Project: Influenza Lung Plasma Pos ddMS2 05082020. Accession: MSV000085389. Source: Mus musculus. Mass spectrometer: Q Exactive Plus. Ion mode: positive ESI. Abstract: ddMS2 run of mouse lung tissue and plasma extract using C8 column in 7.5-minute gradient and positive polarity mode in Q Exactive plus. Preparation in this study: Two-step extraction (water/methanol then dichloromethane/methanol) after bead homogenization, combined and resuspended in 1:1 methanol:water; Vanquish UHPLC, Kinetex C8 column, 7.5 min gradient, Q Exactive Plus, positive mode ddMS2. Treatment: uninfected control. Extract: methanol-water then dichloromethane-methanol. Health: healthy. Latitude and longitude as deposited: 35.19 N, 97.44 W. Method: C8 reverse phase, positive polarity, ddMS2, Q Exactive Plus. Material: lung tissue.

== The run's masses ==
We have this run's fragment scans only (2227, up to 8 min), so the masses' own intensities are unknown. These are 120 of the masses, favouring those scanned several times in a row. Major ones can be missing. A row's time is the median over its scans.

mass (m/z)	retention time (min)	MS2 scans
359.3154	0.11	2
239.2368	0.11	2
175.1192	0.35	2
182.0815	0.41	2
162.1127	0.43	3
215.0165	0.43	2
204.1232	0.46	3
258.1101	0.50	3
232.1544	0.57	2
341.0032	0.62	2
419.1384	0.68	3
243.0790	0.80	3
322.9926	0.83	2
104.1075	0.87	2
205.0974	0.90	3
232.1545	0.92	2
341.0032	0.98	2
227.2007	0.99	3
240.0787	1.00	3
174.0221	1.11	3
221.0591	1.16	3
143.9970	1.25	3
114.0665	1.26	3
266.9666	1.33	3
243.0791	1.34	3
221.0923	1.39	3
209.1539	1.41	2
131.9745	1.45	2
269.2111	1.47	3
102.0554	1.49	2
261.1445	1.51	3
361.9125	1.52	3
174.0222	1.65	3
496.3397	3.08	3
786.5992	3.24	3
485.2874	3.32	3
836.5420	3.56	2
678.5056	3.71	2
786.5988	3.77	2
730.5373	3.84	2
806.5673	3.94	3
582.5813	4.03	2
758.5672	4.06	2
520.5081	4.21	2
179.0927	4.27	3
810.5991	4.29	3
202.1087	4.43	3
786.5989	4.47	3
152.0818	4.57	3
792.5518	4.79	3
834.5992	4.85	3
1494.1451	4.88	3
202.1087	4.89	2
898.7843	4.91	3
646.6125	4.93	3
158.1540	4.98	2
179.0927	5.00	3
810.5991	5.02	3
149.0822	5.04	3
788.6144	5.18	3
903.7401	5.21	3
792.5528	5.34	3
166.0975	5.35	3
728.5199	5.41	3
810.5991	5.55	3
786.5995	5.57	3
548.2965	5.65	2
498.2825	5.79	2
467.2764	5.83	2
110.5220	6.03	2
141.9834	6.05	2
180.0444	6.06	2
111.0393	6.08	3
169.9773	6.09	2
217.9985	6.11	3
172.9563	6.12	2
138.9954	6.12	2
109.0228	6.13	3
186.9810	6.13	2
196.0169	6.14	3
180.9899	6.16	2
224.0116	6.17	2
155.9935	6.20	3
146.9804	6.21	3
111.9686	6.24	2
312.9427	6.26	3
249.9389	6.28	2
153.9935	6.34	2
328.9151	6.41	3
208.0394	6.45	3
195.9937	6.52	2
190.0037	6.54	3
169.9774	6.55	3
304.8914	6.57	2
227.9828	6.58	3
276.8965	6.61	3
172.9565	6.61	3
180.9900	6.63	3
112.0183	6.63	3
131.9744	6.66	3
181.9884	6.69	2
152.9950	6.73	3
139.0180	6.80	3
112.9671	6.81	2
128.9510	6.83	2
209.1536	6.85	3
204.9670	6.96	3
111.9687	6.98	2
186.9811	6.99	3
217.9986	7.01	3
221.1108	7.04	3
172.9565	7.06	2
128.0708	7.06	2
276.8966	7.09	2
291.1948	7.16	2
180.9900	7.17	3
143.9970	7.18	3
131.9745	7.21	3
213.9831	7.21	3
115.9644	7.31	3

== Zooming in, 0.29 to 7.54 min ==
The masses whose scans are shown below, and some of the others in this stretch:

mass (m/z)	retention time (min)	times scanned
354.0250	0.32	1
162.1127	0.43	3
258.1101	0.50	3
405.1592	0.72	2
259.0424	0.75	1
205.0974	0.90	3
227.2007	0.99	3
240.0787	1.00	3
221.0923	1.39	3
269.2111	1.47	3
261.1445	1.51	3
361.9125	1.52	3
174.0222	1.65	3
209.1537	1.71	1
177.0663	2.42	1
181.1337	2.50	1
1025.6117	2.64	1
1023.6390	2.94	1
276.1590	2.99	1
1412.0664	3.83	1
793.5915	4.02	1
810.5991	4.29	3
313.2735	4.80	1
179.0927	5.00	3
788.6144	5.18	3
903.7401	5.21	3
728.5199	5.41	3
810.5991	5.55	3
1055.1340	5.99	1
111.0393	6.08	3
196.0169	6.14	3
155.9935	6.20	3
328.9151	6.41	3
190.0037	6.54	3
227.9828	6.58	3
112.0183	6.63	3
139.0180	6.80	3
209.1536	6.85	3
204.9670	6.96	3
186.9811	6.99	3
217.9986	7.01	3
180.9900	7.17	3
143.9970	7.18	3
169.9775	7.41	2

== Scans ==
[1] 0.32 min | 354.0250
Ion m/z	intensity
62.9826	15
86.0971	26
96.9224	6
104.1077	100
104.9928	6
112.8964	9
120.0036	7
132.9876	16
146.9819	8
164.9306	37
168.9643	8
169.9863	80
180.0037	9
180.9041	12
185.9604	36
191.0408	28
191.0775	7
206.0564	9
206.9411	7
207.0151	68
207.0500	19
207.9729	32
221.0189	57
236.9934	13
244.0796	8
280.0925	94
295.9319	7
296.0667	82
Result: Small ions: 104.1077 C5H14NO+, 86.0971 C5H12N+. Possible markers: 104.1077 (choline), 86.0971 (leucine or isoleucine immonium).

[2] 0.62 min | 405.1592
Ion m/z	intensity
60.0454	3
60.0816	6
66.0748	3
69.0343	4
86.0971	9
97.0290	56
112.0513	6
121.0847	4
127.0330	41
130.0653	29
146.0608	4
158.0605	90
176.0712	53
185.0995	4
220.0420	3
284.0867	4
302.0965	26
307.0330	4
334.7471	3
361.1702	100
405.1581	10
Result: Tentative formulas, best first: C19H25N4O4S+, score 0.53. Top candidate: [M+H]+ of C19H24N4O4S. If C19H25N4O4S+: assigned product ions: 361.1702 C18H25N4O2S+, 302.0965 C15H16N3O2S+, 176.0712 C10H10NO2+, 158.0605 C10H8NO+, 146.0608 C9H8NO+, 130.0653 C9H8N+, 127.0330 C5H7N2S+, 112.0513 C4H6N3O+, 97.0290 C5H5O2+, 86.0971 C5H12N+, 60.0816 C3H10N+.

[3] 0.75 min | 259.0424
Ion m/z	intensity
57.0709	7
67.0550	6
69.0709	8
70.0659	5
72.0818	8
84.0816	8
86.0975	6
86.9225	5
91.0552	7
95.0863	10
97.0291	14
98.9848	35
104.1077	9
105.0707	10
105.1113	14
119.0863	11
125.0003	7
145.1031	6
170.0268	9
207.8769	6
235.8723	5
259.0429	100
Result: Small ions: 105.0707 C8H9+, 97.0291 C5H5O2+, 91.0552 C7H7+, 57.0709 C4H9+. Possible markers: 91.0552 (benzyl or tropylium).

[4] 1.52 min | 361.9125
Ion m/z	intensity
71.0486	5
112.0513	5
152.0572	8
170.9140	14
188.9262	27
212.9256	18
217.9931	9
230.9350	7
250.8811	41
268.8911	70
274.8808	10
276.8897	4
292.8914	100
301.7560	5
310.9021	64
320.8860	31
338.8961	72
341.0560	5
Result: Likely inorganic or metal-containing ion.

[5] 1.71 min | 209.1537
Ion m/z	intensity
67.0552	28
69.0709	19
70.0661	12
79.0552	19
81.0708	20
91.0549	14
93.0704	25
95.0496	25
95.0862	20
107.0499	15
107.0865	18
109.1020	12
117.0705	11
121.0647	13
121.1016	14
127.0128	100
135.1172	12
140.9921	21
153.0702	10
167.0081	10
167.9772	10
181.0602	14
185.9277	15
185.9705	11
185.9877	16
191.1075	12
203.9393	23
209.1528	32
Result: Small ions: 135.1172 C10H15+, 121.1016 C9H13+, 109.1020 C8H13+, 107.0865 C8H11+, 107.0499 C7H7O+, 95.0862 C7H11+, 95.0496 C6H7O+, 93.0704 C7H9+, 91.0549 C7H7+, 81.0708 C6H9+, 79.0552 C6H7+, 69.0709 C5H9+, 67.0552 C5H7+.

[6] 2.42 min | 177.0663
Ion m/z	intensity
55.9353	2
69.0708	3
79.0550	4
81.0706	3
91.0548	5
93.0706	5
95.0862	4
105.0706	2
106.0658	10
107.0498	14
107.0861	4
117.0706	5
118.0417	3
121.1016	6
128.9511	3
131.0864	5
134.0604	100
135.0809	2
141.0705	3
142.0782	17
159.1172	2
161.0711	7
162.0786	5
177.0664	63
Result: [M+H]+ of C9H8N2O2; best candidate, uncertain: Pemoline, NC1=NC(=O)C(c2ccccc2)O1.
Chance of each structure for C9H8N2O2 [M+H]+: Pemoline, NC1=NC(=O)C(c2ccccc2)O1: 53% | something else: 47%
Peak assignments: 177.0664 C9H9N2O2+ precursor | 134.0604 C8H8NO+ (loss of HNCO) | 107.0498 C7H7O+ (loss of C2H2N2O) | 106.0658 C7H8N+ (loss of C2HNO2) | 93.0706 C7H9+ (loss of C2N2O2) | 91.0548 C7H7+ (loss of C2H2N2O2)

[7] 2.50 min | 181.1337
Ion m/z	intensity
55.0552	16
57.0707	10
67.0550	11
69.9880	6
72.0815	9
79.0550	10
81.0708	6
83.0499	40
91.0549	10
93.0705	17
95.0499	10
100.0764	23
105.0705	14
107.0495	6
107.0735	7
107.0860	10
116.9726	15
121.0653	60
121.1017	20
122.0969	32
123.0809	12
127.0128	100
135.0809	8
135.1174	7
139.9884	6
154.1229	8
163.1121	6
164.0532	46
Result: C10H17N2O+; most likely C10H16N2O as [M+H]+. No structure assigned.
Peak assignments: 154.1229 C9H16NO+ (loss of HCN) | 135.0809 C9H11O+ (loss of CH6N2) | 123.0809 C8H11O+ (loss of C2H6N2) | 122.0969 C8H12N+ (loss of C2H5NO) | 121.1017 C9H13+ (loss of CH4N2O) | 121.0653 C8H9O+ (loss of C2H8N2) | 107.0860 C8H11+ (loss of C2H6N2O) | 107.0495 C7H7O+ (loss of C3H10N2) | 105.0705 C8H9+ (loss of C2H8N2O) | 100.0764 C5H10NO+ (loss of C5H7N) | 95.0499 C6H7O+ (loss of C4H10N2) | 93.0705 C7H9+ (loss of C3H8N2O) | 91.0549 C7H7+ (loss of C3H10N2O) | 83.0499 C5H7O+ (loss of C5H10N2) | 81.0708 C6H9+ (loss of C4H8N2O) | 79.0550 C6H7+ (loss of C4H10N2O) | 72.0815 C4H10N+ (loss of C6H7NO) | 67.0550 C5H7+ (loss of C5H10N2O) | 57.0707 C4H9+ (loss of C6H8N2O) | 55.0552 C4H7+ (loss of C6H10N2O)

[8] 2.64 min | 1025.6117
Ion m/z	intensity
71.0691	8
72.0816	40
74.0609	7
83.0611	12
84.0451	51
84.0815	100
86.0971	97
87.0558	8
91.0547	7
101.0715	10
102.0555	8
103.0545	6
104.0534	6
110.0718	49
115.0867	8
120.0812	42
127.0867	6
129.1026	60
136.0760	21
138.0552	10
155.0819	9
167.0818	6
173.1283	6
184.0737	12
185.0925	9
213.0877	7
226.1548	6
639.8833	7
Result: Small ions: 120.0812 C8H10N+, 115.0867 C5H11N2O+, 110.0718 C5H8N3+, 103.0545 C8H7+, 102.0555 C4H8NO2+, 101.0715 C4H9N2O+, 91.0547 C7H7+, 87.0558 C3H7N2O+, 86.0971 C5H12N+, 84.0815 C5H10N+, 84.0451 C4H6NO+, 83.0611 C4H7N2+, 74.0609 C3H8NO+, 72.0816 C4H10N+. Possible markers: 120.0812 (phenylalanine immonium), 110.0718 (histidine immonium), 84.0815 (lysine or pipecolate immonium).

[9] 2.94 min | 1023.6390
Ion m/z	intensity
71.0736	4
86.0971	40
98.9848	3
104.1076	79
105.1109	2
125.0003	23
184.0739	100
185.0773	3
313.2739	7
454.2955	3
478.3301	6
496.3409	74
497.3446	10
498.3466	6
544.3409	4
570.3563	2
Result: Small ions: 104.1076 C5H14NO+, 86.0971 C5H12N+. Possible markers: 104.1076 (choline).

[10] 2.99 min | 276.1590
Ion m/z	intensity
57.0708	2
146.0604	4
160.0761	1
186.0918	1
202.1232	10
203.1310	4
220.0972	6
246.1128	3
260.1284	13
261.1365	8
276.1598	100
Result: C16H22NO3+; most likely C16H21NO3 as [M+H]+. No structure assigned.
Peak assignments: 276.1598 C16H22NO3+ precursor | 261.1365 C15H19NO3+• | 220.0972 C12H14NO3+ (loss of C4H8) | 203.1310 C13H17NO+• | 202.1232 C13H16NO+ (loss of C3H6O2) | 186.0918 C12H12NO+ (loss of C4H10O2) | 160.0761 C10H10NO+ (loss of C6H12O2) | 146.0604 C9H8NO+ (loss of C7H14O2) | 57.0708 C4H9+

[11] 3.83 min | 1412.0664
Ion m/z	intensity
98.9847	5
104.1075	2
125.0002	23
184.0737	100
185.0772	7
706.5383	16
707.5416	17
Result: Best ion formula, uncertain: C76H153N2O16P2+.
Peak assignments: 184.0737 C5H15NO4P+ | 125.0002 C2H6O4P+ | 98.9847 H4O4P+

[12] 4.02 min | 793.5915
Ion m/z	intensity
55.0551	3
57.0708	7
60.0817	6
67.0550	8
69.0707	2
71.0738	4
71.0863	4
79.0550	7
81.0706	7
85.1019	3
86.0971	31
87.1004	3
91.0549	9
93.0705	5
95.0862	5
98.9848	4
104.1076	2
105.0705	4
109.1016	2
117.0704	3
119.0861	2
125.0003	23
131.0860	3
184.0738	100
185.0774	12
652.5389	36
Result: Small ions: 95.0862 C7H11+, 91.0549 C7H7+, 86.0971 C5H12N+, 81.0706 C6H9+, 79.0550 C6H7+, 67.0550 C5H7+, 60.0817 C3H10N+, 57.0708 C4H9+.

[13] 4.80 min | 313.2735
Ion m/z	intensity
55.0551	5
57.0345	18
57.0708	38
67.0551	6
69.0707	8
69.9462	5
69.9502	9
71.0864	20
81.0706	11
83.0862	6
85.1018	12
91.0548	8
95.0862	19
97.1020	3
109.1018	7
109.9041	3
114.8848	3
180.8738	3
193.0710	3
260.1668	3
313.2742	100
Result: Probably MG 16:0, C19H38O4, as [M+H-H2O]+.
Peak assignments: 313.2742 C19H37O3+ precursor | 109.1018 C8H13+ | 97.1020 C7H13+ | 95.0862 C7H11+ | 91.0548 C7H7+ | 85.1018 C6H13+ | 83.0862 C6H11+ | 81.0706 C6H9+ | 71.0864 C5H11+ | 69.0707 C5H9+ | 67.0551 C5H7+ | 57.0708 C4H9+ | 57.0345 C3H5O+ | 55.0551 C4H7+

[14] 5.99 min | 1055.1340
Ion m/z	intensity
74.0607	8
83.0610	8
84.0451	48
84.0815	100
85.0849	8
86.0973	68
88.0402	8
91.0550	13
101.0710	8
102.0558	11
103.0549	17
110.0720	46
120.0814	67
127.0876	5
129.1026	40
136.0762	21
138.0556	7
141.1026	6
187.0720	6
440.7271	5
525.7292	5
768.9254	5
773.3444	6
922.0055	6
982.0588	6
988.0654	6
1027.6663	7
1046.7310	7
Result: Small ions: 138.0556 C7H8NO2+, 120.0814 C8H10N+, 110.0720 C5H8N3+, 103.0549 C8H7+, 102.0558 C4H8NO2+, 101.0710 C4H9N2O+, 91.0550 C7H7+, 88.0402 C3H6NO2+, 86.0973 C5H12N+, 84.0815 C5H10N+, 84.0451 C4H6NO+, 83.0610 C4H7N2+, 74.0607 C3H8NO+. Possible markers: 120.0814 (phenylalanine immonium), 110.0720 (histidine immonium), 86.0973 (leucine or isoleucine immonium).

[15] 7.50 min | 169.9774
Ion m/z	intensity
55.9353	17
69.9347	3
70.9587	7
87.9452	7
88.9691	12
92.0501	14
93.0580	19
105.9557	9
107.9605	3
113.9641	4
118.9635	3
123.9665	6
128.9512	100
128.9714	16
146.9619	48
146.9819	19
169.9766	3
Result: Likely inorganic or metal-containing ion.

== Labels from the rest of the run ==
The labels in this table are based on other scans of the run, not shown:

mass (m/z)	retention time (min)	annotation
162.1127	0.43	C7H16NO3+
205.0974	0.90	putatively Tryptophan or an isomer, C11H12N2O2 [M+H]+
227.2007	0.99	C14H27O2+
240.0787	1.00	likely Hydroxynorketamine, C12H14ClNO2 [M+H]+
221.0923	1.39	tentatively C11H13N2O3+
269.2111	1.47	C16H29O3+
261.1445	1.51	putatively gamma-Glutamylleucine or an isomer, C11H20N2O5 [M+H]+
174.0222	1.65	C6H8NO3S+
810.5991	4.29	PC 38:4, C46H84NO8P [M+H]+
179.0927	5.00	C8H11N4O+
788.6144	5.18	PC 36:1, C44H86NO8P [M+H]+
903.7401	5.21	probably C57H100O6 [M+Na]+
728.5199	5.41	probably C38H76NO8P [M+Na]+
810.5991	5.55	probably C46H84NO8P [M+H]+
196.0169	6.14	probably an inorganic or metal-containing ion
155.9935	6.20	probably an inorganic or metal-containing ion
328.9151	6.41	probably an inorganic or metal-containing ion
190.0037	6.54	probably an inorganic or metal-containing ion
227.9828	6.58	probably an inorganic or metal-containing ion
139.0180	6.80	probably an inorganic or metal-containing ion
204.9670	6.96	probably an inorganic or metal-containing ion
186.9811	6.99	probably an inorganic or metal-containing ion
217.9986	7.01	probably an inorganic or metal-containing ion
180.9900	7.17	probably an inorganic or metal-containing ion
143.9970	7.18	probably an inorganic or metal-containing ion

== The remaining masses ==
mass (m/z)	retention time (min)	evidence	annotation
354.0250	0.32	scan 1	unknown
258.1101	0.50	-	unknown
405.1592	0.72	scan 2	unknown
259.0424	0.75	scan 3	unknown
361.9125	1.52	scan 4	probably an inorganic or metal-containing ion
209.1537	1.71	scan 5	unknown
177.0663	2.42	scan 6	tentatively Pemoline, C9H8N2O2 [M+H]+
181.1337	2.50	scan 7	probably C10H16N2O [M+H]+
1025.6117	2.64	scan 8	unknown
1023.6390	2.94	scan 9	unknown
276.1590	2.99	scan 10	probably C16H21NO3 [M+H]+
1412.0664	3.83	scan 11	tentatively C76H153N2O16P2+
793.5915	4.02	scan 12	unknown
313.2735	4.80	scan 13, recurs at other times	likely MG 16:0, C19H38O4 [M+H-H2O]+ (perhaps background, or a peak's tail)
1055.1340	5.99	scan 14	unknown
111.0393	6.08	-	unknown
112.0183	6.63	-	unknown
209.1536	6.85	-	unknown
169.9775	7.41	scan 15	probably an inorganic or metal-containing ion